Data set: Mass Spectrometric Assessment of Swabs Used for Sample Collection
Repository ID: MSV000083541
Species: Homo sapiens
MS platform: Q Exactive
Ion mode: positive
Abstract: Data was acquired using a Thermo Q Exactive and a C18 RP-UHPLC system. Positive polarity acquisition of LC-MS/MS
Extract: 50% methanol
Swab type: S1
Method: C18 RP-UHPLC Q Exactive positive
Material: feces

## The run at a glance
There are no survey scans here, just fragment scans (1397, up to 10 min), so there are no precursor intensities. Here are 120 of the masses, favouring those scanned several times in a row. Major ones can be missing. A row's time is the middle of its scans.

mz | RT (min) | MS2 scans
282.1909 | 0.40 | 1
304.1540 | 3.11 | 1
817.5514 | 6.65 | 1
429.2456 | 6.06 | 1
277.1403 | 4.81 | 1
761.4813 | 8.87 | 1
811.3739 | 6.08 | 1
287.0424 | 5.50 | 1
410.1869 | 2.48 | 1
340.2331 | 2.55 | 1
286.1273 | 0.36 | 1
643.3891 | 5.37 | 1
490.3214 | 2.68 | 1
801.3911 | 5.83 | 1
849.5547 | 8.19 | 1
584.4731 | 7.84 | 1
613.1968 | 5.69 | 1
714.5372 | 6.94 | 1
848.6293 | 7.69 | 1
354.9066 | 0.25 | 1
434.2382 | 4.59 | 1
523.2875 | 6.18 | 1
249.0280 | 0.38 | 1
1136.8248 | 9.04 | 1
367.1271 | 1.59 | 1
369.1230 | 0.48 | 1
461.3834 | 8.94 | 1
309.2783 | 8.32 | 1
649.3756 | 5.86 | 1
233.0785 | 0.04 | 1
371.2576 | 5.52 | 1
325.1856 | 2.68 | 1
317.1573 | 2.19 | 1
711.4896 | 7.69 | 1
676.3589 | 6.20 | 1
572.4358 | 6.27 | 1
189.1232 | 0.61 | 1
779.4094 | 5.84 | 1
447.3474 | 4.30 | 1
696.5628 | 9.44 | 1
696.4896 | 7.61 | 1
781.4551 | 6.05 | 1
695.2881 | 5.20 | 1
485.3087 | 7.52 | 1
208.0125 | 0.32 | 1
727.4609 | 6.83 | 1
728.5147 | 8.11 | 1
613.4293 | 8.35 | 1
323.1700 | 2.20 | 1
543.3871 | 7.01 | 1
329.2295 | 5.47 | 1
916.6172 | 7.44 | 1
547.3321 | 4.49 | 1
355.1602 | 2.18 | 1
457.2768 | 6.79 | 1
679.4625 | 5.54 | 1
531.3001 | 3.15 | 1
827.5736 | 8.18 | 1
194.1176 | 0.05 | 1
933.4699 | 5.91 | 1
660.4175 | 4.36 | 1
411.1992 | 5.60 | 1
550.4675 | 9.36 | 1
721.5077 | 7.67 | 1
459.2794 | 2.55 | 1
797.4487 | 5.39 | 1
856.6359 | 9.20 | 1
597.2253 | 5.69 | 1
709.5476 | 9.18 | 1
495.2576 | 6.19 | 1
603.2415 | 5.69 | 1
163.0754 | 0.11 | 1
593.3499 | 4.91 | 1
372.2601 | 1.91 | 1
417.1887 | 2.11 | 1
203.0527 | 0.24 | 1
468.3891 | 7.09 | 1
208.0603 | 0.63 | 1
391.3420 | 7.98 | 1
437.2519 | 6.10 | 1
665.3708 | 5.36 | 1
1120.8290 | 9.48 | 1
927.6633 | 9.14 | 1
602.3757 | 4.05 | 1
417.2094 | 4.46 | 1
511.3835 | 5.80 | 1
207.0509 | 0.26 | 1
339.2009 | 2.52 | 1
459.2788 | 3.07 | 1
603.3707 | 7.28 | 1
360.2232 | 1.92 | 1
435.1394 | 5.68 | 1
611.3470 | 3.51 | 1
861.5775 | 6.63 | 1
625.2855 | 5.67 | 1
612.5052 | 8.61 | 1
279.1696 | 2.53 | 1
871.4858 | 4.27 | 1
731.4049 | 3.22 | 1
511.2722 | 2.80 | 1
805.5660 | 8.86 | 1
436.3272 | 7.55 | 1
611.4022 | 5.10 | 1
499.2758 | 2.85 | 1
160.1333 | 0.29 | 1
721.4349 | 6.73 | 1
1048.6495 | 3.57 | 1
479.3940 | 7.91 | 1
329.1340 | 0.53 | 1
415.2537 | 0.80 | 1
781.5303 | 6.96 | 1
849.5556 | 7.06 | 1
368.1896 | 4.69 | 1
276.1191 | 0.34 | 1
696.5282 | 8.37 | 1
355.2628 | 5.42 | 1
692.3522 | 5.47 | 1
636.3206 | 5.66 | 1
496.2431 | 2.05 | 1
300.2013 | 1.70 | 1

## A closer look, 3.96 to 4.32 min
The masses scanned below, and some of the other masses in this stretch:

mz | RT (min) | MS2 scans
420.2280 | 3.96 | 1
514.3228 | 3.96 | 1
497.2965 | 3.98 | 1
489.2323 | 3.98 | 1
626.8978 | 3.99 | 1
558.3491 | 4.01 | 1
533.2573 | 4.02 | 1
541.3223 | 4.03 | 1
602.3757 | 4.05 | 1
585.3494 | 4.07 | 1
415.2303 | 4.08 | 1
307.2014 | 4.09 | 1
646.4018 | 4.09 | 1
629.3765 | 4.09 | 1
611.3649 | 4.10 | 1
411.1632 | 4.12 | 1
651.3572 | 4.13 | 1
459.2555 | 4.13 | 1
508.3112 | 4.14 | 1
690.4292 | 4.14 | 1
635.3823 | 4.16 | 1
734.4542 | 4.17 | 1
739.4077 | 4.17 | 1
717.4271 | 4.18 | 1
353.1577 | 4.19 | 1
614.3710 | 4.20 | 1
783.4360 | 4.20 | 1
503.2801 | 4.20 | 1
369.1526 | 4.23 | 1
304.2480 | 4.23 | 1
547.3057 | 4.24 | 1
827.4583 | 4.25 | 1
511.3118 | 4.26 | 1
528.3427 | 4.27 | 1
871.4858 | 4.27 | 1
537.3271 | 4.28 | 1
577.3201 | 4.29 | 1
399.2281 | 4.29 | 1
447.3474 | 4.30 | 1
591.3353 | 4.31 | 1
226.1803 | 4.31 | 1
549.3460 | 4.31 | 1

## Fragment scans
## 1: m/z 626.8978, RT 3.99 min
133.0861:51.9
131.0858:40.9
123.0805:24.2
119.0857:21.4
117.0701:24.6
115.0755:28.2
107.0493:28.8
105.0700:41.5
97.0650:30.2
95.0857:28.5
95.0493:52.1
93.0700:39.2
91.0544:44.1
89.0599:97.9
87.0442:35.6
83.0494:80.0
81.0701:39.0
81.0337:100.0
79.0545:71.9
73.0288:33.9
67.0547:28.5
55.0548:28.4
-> Low-mass fragments fit 131.0858 C10H11+, 123.0805 C8H11O+, 119.0857 C9H11+, 117.0701 C9H9+, 115.0755 C6H11O2+, 107.0493 C7H7O+, 105.0700 C8H9+, 97.0650 C6H9O+, 95.0857 C7H11+, 95.0493 C6H7O+, 93.0700 C7H9+, 91.0544 C7H7+, 89.0599 C4H9O2+, 87.0442 C4H7O2+, 83.0494 C5H7O+, 81.0701 C6H9+, 81.0337 C5H5O+, 79.0545 C6H7+, 73.0288 C3H5O2+, 67.0547 C5H7+, 55.0548 C4H7+. Often a marker: 91.0544 (benzyl or tropylium), 89.0599 (polyethylene glycol unit); isomers are possible.

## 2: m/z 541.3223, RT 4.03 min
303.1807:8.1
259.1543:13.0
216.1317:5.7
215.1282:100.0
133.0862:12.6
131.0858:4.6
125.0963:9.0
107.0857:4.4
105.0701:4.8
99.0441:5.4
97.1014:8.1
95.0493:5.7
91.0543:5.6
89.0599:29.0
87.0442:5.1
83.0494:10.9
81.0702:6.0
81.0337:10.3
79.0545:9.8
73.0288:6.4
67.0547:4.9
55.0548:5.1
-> Likely formula C25H48O12 ([M+H]+, ion C25H49O12+).
Possible structures for C25H48O12 [M+H]+ (probability):
O=C(CCCCCCCC(=O)OCCOCCOCCOCCO)OCCOCCOCCOCCO (in silico), p=0.09
O=C(O)CCCCCCCC(=O)OCCOCCOCCOCCOCCOCCOCCOCCO (in silico), p=0.07
none of these, p=0.84
Assigned peaks:
303.1807 = C15H27O6+
259.1543 = C13H23O5+
215.1282 = C11H19O4+
131.0858 = C10H11+
125.0963 = C8H13O+
107.0857 = C8H11+
105.0701 = C8H9+
99.0441 = C5H7O2+
97.1014 = C7H13+
95.0493 = C6H7O+
91.0543 = C7H7+
89.0599 = C4H9O2+
87.0442 = C4H7O2+
83.0494 = C5H7O+
81.0702 = C6H9+
81.0337 = C5H5O+
79.0545 = C6H7+
73.0288 = C3H5O2+
67.0547 = C5H7+
55.0548 = C4H7+

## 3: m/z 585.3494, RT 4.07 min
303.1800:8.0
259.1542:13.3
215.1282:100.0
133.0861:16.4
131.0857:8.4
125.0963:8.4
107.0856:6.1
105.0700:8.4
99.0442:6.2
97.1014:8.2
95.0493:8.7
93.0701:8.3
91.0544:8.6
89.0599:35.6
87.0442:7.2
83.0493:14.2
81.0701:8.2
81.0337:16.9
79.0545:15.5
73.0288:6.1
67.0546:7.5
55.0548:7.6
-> Composition C27H53O13+; not identified further. A better scan would help confirm this.
Assigned peaks:
303.1800 = C15H27O6+
259.1542 = C13H23O5+
215.1282 = C11H19O4+
131.0857 = C10H11+
125.0963 = C8H13O+
107.0856 = C8H11+
105.0700 = C8H9+
99.0442 = C5H7O2+
97.1014 = C7H13+
95.0493 = C6H7O+
93.0701 = C7H9+
91.0544 = C7H7+
89.0599 = C4H9O2+
87.0442 = C4H7O2+
83.0493 = C5H7O+
81.0701 = C6H9+
81.0337 = C5H5O+
79.0545 = C6H7+
73.0288 = C3H5O2+
67.0546 = C5H7+
55.0548 = C4H7+

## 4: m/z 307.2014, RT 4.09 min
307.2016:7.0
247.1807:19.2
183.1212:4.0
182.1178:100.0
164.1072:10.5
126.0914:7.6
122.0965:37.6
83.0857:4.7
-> Best ion formula, uncertain: C17H27N2O3+.
Assigned peaks:
307.2016 = C17H27N2O3+ (precursor)
247.1807 = C15H23N2O+
182.1178 = C10H16NO2+
164.1072 = C10H14NO+
126.0914 = C7H12NO+
122.0965 = C8H12N+
83.0857 = C6H11+

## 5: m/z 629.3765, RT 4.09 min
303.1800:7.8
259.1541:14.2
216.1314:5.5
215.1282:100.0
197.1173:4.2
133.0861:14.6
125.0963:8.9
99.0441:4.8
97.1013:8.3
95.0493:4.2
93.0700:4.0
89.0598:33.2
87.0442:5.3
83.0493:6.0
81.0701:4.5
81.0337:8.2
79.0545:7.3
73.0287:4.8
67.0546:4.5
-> Composition C29H57O14+; not identified further.
Assigned peaks:
303.1800 = C15H27O6+
259.1541 = C13H23O5+
215.1282 = C11H19O4+
197.1173 = C11H17O3+
125.0963 = C8H13O+
99.0441 = C5H7O2+
97.1013 = C7H13+
95.0493 = C6H7O+
93.0700 = C7H9+
89.0598 = C4H9O2+
87.0442 = C4H7O2+
83.0493 = C5H7O+
81.0701 = C6H9+
81.0337 = C5H5O+
79.0545 = C6H7+
73.0287 = C3H5O2+
67.0546 = C5H7+

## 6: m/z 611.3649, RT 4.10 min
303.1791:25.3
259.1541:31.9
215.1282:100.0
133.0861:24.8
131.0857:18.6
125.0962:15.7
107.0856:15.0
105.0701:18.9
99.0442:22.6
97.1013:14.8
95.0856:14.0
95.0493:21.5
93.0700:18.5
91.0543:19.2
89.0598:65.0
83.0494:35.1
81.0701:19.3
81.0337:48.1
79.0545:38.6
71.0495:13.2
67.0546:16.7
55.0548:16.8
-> Best ion formula, uncertain: C29H55O13+. This ion alone may not settle the call.
Assigned peaks:
259.1541 = C13H23O5+
215.1282 = C11H19O4+
131.0857 = C10H11+
125.0962 = C8H13O+
107.0856 = C8H11+
105.0701 = C8H9+
99.0442 = C5H7O2+
97.1013 = C7H13+
95.0856 = C7H11+
95.0493 = C6H7O+
93.0700 = C7H9+
91.0543 = C7H7+
89.0598 = C4H9O2+
83.0494 = C5H7O+
81.0701 = C6H9+
81.0337 = C5H5O+
79.0545 = C6H7+
71.0495 = C4H7O+
67.0546 = C5H7+
55.0548 = C4H7+

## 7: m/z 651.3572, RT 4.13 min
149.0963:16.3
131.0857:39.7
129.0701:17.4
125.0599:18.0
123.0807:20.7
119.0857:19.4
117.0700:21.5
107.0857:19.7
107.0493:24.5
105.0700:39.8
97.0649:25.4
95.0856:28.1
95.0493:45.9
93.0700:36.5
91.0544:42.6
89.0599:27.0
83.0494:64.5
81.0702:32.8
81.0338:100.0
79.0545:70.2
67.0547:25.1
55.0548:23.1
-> Likely formula C29H56O14 ([M+Na]+, ion C29H56NaO14+). This ion alone may not settle the call.
Assigned peaks:
149.0963 = C10H13O+
131.0857 = C10H11+
129.0701 = C10H9+
125.0599 = C7H9O2+
123.0807 = C8H11O+
119.0857 = C9H11+
117.0700 = C9H9+
107.0857 = C8H11+
107.0493 = C7H7O+
105.0700 = C8H9+
97.0649 = C6H9O+
95.0856 = C7H11+
95.0493 = C6H7O+
93.0700 = C7H9+
91.0544 = C7H7+
89.0599 = C4H9O2+
83.0494 = C5H7O+
81.0702 = C6H9+
81.0338 = C5H5O+
79.0545 = C6H7+
67.0547 = C5H7+
55.0548 = C4H7+

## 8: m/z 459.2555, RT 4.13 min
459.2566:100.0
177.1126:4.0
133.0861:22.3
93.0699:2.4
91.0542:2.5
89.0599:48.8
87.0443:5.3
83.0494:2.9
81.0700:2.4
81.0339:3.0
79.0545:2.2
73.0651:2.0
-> Low-mass fragments fit 91.0542 C7H7+, 89.0599 C4H9O2+, 87.0443 C4H7O2+, 83.0494 C5H7O+, 81.0339 C5H5O+. Often a marker: 89.0599 (polyethylene glycol unit); isomers are possible. Tentative formulas, best first: C21H40NaO9+, score 0.11.

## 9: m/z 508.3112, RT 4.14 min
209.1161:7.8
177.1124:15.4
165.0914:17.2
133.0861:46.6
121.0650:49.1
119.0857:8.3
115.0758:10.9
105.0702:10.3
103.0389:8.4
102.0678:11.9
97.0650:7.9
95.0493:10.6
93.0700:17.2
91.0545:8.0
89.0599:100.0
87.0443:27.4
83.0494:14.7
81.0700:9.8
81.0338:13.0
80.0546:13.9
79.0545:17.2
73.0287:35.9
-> Likely formula C24H42O10 ([M+NH4]+, ion C24H46NO10+).
Assigned peaks:
165.0914 = C10H13O2+
121.0650 = C8H9O+
119.0857 = C9H11+
115.0758 = C6H11O2+
105.0702 = C8H9+
103.0389 = C4H7O3+
97.0650 = C6H9O+
95.0493 = C6H7O+
93.0700 = C7H9+
91.0545 = C7H7+
89.0599 = C4H9O2+
87.0443 = C4H7O2+
83.0494 = C5H7O+
81.0700 = C6H9+
81.0338 = C5H5O+
79.0545 = C6H7+
73.0287 = C3H5O2+

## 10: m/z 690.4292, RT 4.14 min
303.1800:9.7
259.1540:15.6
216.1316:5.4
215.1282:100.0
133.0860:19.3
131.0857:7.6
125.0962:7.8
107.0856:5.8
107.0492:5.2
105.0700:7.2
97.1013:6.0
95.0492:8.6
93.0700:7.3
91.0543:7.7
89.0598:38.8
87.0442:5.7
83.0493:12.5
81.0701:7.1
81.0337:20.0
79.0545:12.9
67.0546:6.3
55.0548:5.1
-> Low-mass fragments fit 131.0857 C10H11+, 125.0962 C8H13O+, 107.0856 C8H11+, 107.0492 C7H7O+, 105.0700 C8H9+, 97.1013 C7H13+, 95.0492 C6H7O+, 93.0700 C7H9+, 91.0543 C7H7+, 89.0598 C4H9O2+, 87.0442 C4H7O2+, 83.0493 C5H7O+, 81.0701 C6H9+, 81.0337 C5H5O+, 79.0545 C6H7+, 67.0546 C5H7+, 55.0548 C4H7+. Often a marker: 89.0598 (polyethylene glycol unit); isomers are possible. Tentative formulas, best first: C35H61N3NaO9+, score 0.49.

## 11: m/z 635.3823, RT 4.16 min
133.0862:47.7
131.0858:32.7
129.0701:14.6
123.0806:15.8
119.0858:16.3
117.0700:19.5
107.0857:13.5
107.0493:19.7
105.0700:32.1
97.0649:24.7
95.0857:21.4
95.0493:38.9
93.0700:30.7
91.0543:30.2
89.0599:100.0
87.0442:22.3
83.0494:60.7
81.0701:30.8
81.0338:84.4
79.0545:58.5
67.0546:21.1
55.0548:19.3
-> Low-mass fragments fit 131.0858 C10H11+, 129.0701 C10H9+, 123.0806 C8H11O+, 119.0858 C9H11+, 117.0700 C9H9+, 107.0857 C8H11+, 107.0493 C7H7O+, 105.0700 C8H9+, 97.0649 C6H9O+, 95.0857 C7H11+, 95.0493 C6H7O+, 93.0700 C7H9+, 91.0543 C7H7+, 89.0599 C4H9O2+, 87.0442 C4H7O2+, 83.0494 C5H7O+, 81.0701 C6H9+, 81.0338 C5H5O+, 79.0545 C6H7+, 67.0546 C5H7+, 55.0548 C4H7+. Often a marker: 91.0543 (benzyl or tropylium), 89.0599 (polyethylene glycol unit); isomers are possible.

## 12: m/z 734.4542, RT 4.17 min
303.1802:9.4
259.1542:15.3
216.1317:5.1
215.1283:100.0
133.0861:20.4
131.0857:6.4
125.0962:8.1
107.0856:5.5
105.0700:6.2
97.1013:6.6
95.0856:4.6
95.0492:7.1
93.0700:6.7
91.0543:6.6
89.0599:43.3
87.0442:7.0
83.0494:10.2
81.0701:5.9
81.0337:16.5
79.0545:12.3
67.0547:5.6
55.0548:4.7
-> Likely formula C33H64O16 ([M+NH4]+, ion C33H68NO16+). A better scan would help confirm this.
Assigned peaks:
303.1802 = C15H27O6+
259.1542 = C13H23O5+
215.1283 = C11H19O4+
131.0857 = C10H11+
125.0962 = C8H13O+
107.0856 = C8H11+
105.0700 = C8H9+
97.1013 = C7H13+
95.0856 = C7H11+
95.0492 = C6H7O+
93.0700 = C7H9+
91.0543 = C7H7+
89.0599 = C4H9O2+
87.0442 = C4H7O2+
83.0494 = C5H7O+
81.0701 = C6H9+
81.0337 = C5H5O+
79.0545 = C6H7+
67.0547 = C5H7+
55.0548 = C4H7+

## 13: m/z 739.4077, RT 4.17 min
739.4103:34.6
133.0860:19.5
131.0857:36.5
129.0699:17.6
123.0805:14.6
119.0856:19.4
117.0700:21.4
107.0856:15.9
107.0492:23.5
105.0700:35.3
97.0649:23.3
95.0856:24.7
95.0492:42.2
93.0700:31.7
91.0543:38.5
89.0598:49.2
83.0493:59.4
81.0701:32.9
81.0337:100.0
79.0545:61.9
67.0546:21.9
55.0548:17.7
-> Comes out with scan 12, and the two masses fit one molecule, C33H64O16, as [M+NH4]+ there and [M+Na]+ here. That would make the ion C33H64NaO16+.
Assigned peaks:
739.4103 = C33H64NaO16+ (precursor)
131.0857 = C10H11+
129.0699 = C10H9+
123.0805 = C8H11O+
119.0856 = C9H11+
117.0700 = C9H9+
107.0856 = C8H11+
107.0492 = C7H7O+
105.0700 = C8H9+
97.0649 = C6H9O+
95.0856 = C7H11+
95.0492 = C6H7O+
93.0700 = C7H9+
91.0543 = C7H7+
89.0598 = C4H9O2+
83.0493 = C5H7O+
81.0701 = C6H9+
81.0337 = C5H5O+
79.0545 = C6H7+
67.0546 = C5H7+
55.0548 = C4H7+

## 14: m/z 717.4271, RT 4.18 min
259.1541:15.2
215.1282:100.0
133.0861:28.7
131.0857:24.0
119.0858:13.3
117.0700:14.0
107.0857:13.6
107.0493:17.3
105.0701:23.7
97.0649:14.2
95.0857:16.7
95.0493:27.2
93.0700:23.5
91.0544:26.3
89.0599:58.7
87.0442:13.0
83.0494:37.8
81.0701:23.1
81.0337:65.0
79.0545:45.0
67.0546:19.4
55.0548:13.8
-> Elutes with scan 12, and the two masses fit one molecule, C33H64O16, as [M+NH4]+ there and [M+H]+ here. That would make the ion C33H65O16+.
Assigned peaks:
259.1541 = C13H23O5+
215.1282 = C11H19O4+
131.0857 = C10H11+
119.0858 = C9H11+
117.0700 = C9H9+
107.0857 = C8H11+
107.0493 = C7H7O+
105.0701 = C8H9+
97.0649 = C6H9O+
95.0857 = C7H11+
95.0493 = C6H7O+
93.0700 = C7H9+
91.0544 = C7H7+
89.0599 = C4H9O2+
87.0442 = C4H7O2+
83.0494 = C5H7O+
81.0701 = C6H9+
81.0337 = C5H5O+
79.0545 = C6H7+
67.0546 = C5H7+
55.0548 = C4H7+

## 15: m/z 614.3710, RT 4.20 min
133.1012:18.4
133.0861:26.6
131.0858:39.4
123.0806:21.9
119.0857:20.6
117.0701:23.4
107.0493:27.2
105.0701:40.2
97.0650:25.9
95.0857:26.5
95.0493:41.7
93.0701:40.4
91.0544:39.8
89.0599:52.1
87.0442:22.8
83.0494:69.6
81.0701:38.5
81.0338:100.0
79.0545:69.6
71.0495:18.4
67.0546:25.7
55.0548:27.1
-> Tentative formulas, best first: C32H56NO8S+, score 0.76. Assuming C32H56NO8S+: fragment formulas: 131.0858 C10H11+, 123.0806 C8H11O+, 119.0857 C9H11+, 117.0701 C9H9+, 107.0493 C7H7O+, 105.0701 C8H9+, 97.0650 C6H9O+, 95.0857 C7H11+, 95.0493 C6H7O+, 93.0701 C7H9+, 91.0544 C7H7+, 87.0442 C4H7O2+, 83.0494 C5H7O+, 81.0701 C6H9+, 81.0338 C5H5O+, 79.0545 C6H7+, 71.0495 C4H7O+, 67.0546 C5H7+, 55.0548 C4H7+.

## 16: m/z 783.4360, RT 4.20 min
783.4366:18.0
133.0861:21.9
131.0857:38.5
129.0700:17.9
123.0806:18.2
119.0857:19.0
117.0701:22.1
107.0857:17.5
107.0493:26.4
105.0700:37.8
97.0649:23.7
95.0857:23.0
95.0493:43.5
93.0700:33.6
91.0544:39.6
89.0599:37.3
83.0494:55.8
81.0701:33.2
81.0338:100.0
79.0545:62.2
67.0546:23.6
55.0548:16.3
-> Best ion formula, uncertain: C35H68NaO17+. This ion alone may not settle the call.
Assigned peaks:
783.4366 = C35H68NaO17+ (precursor)
131.0857 = C10H11+
129.0700 = C10H9+
123.0806 = C8H11O+
119.0857 = C9H11+
117.0701 = C9H9+
107.0857 = C8H11+
107.0493 = C7H7O+
105.0700 = C8H9+
97.0649 = C6H9O+
95.0857 = C7H11+
95.0493 = C6H7O+
93.0700 = C7H9+
91.0544 = C7H7+
89.0599 = C4H9O2+
83.0494 = C5H7O+
81.0701 = C6H9+
81.0338 = C5H5O+
79.0545 = C6H7+
67.0546 = C5H7+
55.0548 = C4H7+

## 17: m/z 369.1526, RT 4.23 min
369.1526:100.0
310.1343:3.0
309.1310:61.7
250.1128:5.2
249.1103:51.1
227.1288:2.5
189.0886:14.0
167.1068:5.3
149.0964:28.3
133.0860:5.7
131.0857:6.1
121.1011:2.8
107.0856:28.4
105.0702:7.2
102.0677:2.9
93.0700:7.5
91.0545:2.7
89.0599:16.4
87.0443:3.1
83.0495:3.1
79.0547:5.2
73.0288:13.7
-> Likely formula C16H26O8 ([M+Na]+, ion C16H26NaO8+).
Assigned peaks:
369.1526 = C16H26NaO8+ (precursor)
309.1310 = C14H22NaO6+
249.1103 = C12H18NaO4+
227.1288 = C12H19O4+
189.0886 = C10H14NaO2+
167.1068 = C10H15O2+
149.0964 = C10H13O+
131.0857 = C10H11+
121.1011 = C9H13+
107.0856 = C8H11+
105.0702 = C8H9+
93.0700 = C7H9+
91.0545 = C7H7+
89.0599 = C4H9O2+
87.0443 = C4H7O2+
83.0495 = C5H7O+
79.0547 = C6H7+
73.0288 = C3H5O2+

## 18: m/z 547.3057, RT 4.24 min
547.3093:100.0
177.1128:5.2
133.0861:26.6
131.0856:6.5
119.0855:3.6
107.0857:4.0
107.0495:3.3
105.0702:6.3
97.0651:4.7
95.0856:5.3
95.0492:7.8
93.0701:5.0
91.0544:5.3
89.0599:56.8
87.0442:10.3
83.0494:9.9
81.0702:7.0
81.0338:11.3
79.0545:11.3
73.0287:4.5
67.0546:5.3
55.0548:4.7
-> Low-mass fragments fit 131.0856 C10H11+, 119.0855 C9H11+, 107.0857 C8H11+, 107.0495 C7H7O+, 105.0702 C8H9+, 97.0651 C6H9O+, 95.0856 C7H11+, 95.0492 C6H7O+, 93.0701 C7H9+, 91.0544 C7H7+, 89.0599 C4H9O2+, 87.0442 C4H7O2+, 83.0494 C5H7O+, 81.0702 C6H9+, 81.0338 C5H5O+, 79.0545 C6H7+, 73.0287 C3H5O2+, 67.0546 C5H7+, 55.0548 C4H7+. Often a marker: 89.0599 (polyethylene glycol unit); isomers are possible.

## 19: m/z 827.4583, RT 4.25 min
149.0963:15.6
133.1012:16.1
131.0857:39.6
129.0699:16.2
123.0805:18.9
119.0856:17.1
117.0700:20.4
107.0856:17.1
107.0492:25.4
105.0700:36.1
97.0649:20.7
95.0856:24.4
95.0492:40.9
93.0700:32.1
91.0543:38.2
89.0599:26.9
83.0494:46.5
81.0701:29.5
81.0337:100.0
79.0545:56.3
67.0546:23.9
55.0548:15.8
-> Low-mass fragments fit 149.0963 C10H13O+, 131.0857 C10H11+, 129.0699 C10H9+, 123.0805 C8H11O+, 119.0856 C9H11+, 117.0700 C9H9+, 107.0856 C8H11+, 107.0492 C7H7O+, 105.0700 C8H9+, 97.0649 C6H9O+, 95.0856 C7H11+, 95.0492 C6H7O+, 93.0700 C7H9+, 91.0543 C7H7+, 89.0599 C4H9O2+, 83.0494 C5H7O+, 81.0701 C6H9+, 81.0337 C5H5O+, 79.0545 C6H7+, 67.0546 C5H7+, 55.0548 C4H7+. Often a marker: 91.0543 (benzyl or tropylium), 89.0599 (polyethylene glycol unit); isomers are possible.

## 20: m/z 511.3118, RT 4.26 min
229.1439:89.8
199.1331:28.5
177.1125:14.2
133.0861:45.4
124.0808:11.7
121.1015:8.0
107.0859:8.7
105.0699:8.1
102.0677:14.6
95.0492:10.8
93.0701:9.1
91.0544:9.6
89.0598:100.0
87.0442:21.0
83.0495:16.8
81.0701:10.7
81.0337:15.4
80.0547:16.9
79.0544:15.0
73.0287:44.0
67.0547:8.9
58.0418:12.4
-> Best ion formula, uncertain: C24H47O11+.
Assigned peaks:
229.1439 = C12H21O4+
199.1331 = C11H19O3+
121.1015 = C9H13+
107.0859 = C8H11+
105.0699 = C8H9+
95.0492 = C6H7O+
93.0701 = C7H9+
91.0544 = C7H7+
89.0598 = C4H9O2+
87.0442 = C4H7O2+
83.0495 = C5H7O+
81.0701 = C6H9+
81.0337 = C5H5O+
79.0544 = C6H7+
73.0287 = C3H5O2+
67.0547 = C5H7+

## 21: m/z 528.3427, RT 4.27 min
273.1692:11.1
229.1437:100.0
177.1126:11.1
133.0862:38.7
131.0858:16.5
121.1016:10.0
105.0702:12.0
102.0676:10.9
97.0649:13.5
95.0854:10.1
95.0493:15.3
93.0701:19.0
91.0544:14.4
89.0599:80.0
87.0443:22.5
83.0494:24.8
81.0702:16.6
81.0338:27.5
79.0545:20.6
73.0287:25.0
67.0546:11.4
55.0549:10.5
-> Low-mass fragments fit 131.0858 C10H11+, 121.1016 C9H13+, 105.0702 C8H9+, 97.0649 C6H9O+, 95.0854 C7H11+, 95.0493 C6H7O+, 93.0701 C7H9+, 91.0544 C7H7+, 89.0599 C4H9O2+, 87.0443 C4H7O2+, 83.0494 C5H7O+, 81.0702 C6H9+, 81.0338 C5H5O+, 79.0545 C6H7+, 73.0287 C3H5O2+, 67.0546 C5H7+, 55.0549 C4H7+. Often a marker: 89.0599 (polyethylene glycol unit); isomers are possible.

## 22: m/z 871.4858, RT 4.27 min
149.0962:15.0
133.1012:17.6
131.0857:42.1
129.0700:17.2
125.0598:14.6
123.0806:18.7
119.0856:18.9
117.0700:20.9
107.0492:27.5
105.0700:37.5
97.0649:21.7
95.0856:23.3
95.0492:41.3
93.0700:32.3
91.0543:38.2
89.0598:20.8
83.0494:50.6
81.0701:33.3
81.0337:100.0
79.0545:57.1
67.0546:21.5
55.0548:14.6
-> Low-mass fragments fit 149.0962 C10H13O+, 131.0857 C10H11+, 129.0700 C10H9+, 125.0598 C7H9O2+, 123.0806 C8H11O+, 119.0856 C9H11+, 117.0700 C9H9+, 107.0492 C7H7O+, 105.0700 C8H9+, 97.0649 C6H9O+, 95.0856 C7H11+, 95.0492 C6H7O+, 93.0700 C7H9+, 91.0543 C7H7+, 89.0598 C4H9O2+, 83.0494 C5H7O+, 81.0701 C6H9+, 81.0337 C5H5O+, 79.0545 C6H7+, 67.0546 C5H7+, 55.0548 C4H7+. Often a marker: 91.0543 (benzyl or tropylium), 89.0598 (polyethylene glycol unit); isomers are possible.

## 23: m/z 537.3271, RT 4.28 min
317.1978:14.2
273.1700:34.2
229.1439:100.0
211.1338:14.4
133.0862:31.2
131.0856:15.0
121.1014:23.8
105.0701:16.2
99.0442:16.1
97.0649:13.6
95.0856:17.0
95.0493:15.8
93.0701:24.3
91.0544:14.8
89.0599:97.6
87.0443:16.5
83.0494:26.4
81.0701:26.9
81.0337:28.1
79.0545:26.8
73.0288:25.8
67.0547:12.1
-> Best ion formula, uncertain: C26H49O11+. This ion alone may not settle the call.
Assigned peaks:
273.1700 = C14H25O5+
229.1439 = C12H21O4+
211.1338 = C12H19O3+
131.0856 = C10H11+
121.1014 = C9H13+
105.0701 = C8H9+
99.0442 = C5H7O2+
97.0649 = C6H9O+
95.0856 = C7H11+
95.0493 = C6H7O+
93.0701 = C7H9+
91.0544 = C7H7+
89.0599 = C4H9O2+
87.0443 = C4H7O2+
83.0494 = C5H7O+
81.0701 = C6H9+
81.0337 = C5H5O+
79.0545 = C6H7+
73.0288 = C3H5O2+
67.0547 = C5H7+

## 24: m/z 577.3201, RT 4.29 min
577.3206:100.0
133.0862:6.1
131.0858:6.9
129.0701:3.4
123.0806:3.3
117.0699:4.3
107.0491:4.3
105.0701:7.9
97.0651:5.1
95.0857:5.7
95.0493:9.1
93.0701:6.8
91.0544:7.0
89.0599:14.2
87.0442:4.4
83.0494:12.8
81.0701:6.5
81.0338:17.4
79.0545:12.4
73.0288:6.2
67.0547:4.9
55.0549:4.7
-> Tentatively O=C(CCCCCCCCC(=O)OCCOCCOCCOCCO)OCCOCCOCCOCCO or a related isomer (C26H50O12, [M+Na]+). This ion alone may not settle the call.
Assigned peaks:
577.3206 = C26H50NaO12+ (precursor)
131.0858 = C10H11+
129.0701 = C10H9+
123.0806 = C8H11O+
117.0699 = C9H9+
107.0491 = C7H7O+
105.0701 = C8H9+
97.0651 = C6H9O+
95.0857 = C7H11+
95.0493 = C6H7O+
93.0701 = C7H9+
91.0544 = C7H7+
89.0599 = C4H9O2+
87.0442 = C4H7O2+
83.0494 = C5H7O+
81.0701 = C6H9+
81.0338 = C5H5O+
79.0545 = C6H7+
73.0288 = C3H5O2+
67.0547 = C5H7+
55.0549 = C4H7+

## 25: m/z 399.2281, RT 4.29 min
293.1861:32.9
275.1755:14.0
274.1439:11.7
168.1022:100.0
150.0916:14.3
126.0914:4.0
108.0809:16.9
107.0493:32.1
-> Likely formula C23H30N2O4 ([M+H]+, ion C23H31N2O4+).
Assigned peaks:
293.1861 = C16H25N2O3+
275.1755 = C16H23N2O2+
274.1439 = C16H20NO3+
168.1022 = C9H14NO2+
150.0916 = C9H12NO+
126.0914 = C7H12NO+
108.0809 = C7H10N+
107.0493 = C7H7O+

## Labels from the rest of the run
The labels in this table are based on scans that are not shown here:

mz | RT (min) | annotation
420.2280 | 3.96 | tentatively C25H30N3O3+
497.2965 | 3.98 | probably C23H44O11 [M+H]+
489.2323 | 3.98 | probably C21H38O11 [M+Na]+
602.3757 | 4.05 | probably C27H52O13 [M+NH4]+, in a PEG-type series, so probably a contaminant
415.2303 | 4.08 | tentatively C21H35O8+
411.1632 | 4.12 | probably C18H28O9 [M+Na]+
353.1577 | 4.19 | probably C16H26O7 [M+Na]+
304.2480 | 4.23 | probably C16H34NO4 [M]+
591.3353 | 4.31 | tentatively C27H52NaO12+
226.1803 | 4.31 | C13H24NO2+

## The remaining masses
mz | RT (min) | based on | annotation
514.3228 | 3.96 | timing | probably [M+NH4]+ of the molecule that gives 497.2965 (C23H44O11)
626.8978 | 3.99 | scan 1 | unassigned
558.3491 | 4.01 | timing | probably [M+NH4]+ of the molecule that gives 541.3223 (C25H48O12)
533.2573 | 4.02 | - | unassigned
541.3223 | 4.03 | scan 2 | probably C25H48O12 [M+H]+
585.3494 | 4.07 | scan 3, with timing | probably [M+H]+ of the molecule that gives 602.3757 (C27H52O13), in a PEG-type series, so probably a contaminant
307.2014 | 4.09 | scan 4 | tentatively C17H27N2O3+
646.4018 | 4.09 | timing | probably [M+NH4]+ of the molecule that gives 651.3572 (C29H56O14)
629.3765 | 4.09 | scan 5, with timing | probably [M+H]+ of the molecule that gives 651.3572 (C29H56O14)
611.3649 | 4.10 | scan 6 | tentatively C29H55O13+
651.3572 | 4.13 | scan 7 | probably C29H56O14 [M+Na]+
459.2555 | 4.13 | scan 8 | unassigned
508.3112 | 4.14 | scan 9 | probably C24H42O10 [M+NH4]+
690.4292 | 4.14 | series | probably a PEG-type polymer or detergent, in a series with steps of C2H4O
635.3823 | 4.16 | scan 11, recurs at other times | unassigned (perhaps background, or a peak's tail)
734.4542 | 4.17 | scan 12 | probably C33H64O16 [M+NH4]+, in a PEG-type series, so probably a contaminant
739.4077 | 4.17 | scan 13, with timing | probably [M+Na]+ of the molecule that gives 734.4542 (C33H64O16), in a PEG-type series, so probably a contaminant
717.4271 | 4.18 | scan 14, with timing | probably [M+H]+ of the molecule that gives 734.4542 (C33H64O16), in a PEG-type series, so probably a contaminant
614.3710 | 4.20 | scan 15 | unassigned
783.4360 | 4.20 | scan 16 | tentatively C35H68NaO17+
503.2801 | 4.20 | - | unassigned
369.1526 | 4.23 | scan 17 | probably C16H26O8 [M+Na]+
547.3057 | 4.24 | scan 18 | unassigned
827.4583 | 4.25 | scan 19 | unassigned
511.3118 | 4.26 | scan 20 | tentatively C24H47O11+
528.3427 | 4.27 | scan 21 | unassigned
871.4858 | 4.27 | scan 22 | unassigned
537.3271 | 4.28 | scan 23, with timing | probably [M+H-H2O]+ of the molecule that gives 577.3201 (tentatively O=C(CCCCCCCCC(=O)OCCOCCOCCOCCO)OCCOCCOCCOCCO or an isomer), usually a lab contaminant
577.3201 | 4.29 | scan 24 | tentatively O=C(CCCCCCCCC(=O)OCCOCCOCCOCCO)OCCOCCOCCOCCO or an isomer, C26H50O12 [M+Na]+, usually a lab contaminant
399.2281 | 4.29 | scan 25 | probably C23H30N2O4 [M+H]+
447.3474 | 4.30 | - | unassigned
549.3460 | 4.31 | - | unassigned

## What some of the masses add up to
- At 3.98 min, 2 masses probably come from one molecule, C23H44O11: 497.2965 [M+H]+ and 514.3228 [M+NH4]+.
- At 4.03 min, 2 masses probably come from one molecule, C25H48O12: 541.3223 [M+H]+ and 558.3491 [M+NH4]+.
- At 4.05 min, 2 masses probably come from one molecule, C27H52O13, in a PEG-type series, so probably a contaminant: 602.3757 [M+NH4]+ and 585.3494 [M+H]+.
- At 4.13 min, 3 masses probably come from one molecule, C29H56O14: 651.3572 [M+Na]+, 629.3765 [M+H]+ and 646.4018 [M+NH4]+.
- At 4.17 min, 3 masses probably come from one molecule, C33H64O16, in a PEG-type series, so probably a contaminant: 734.4542 [M+NH4]+, 717.4271 [M+H]+ and 739.4077 [M+Na]+.
- At 4.29 min, 2 masses probably come from one molecule, tentatively O=C(CCCCCCCCC(=O)OCCOCCOCCOCCO)OCCOCCOCCOCCO or an isomer (C26H50O12), usually a lab contaminant: 577.3201 [M+Na]+ and 537.3271 [M+H-H2O]+.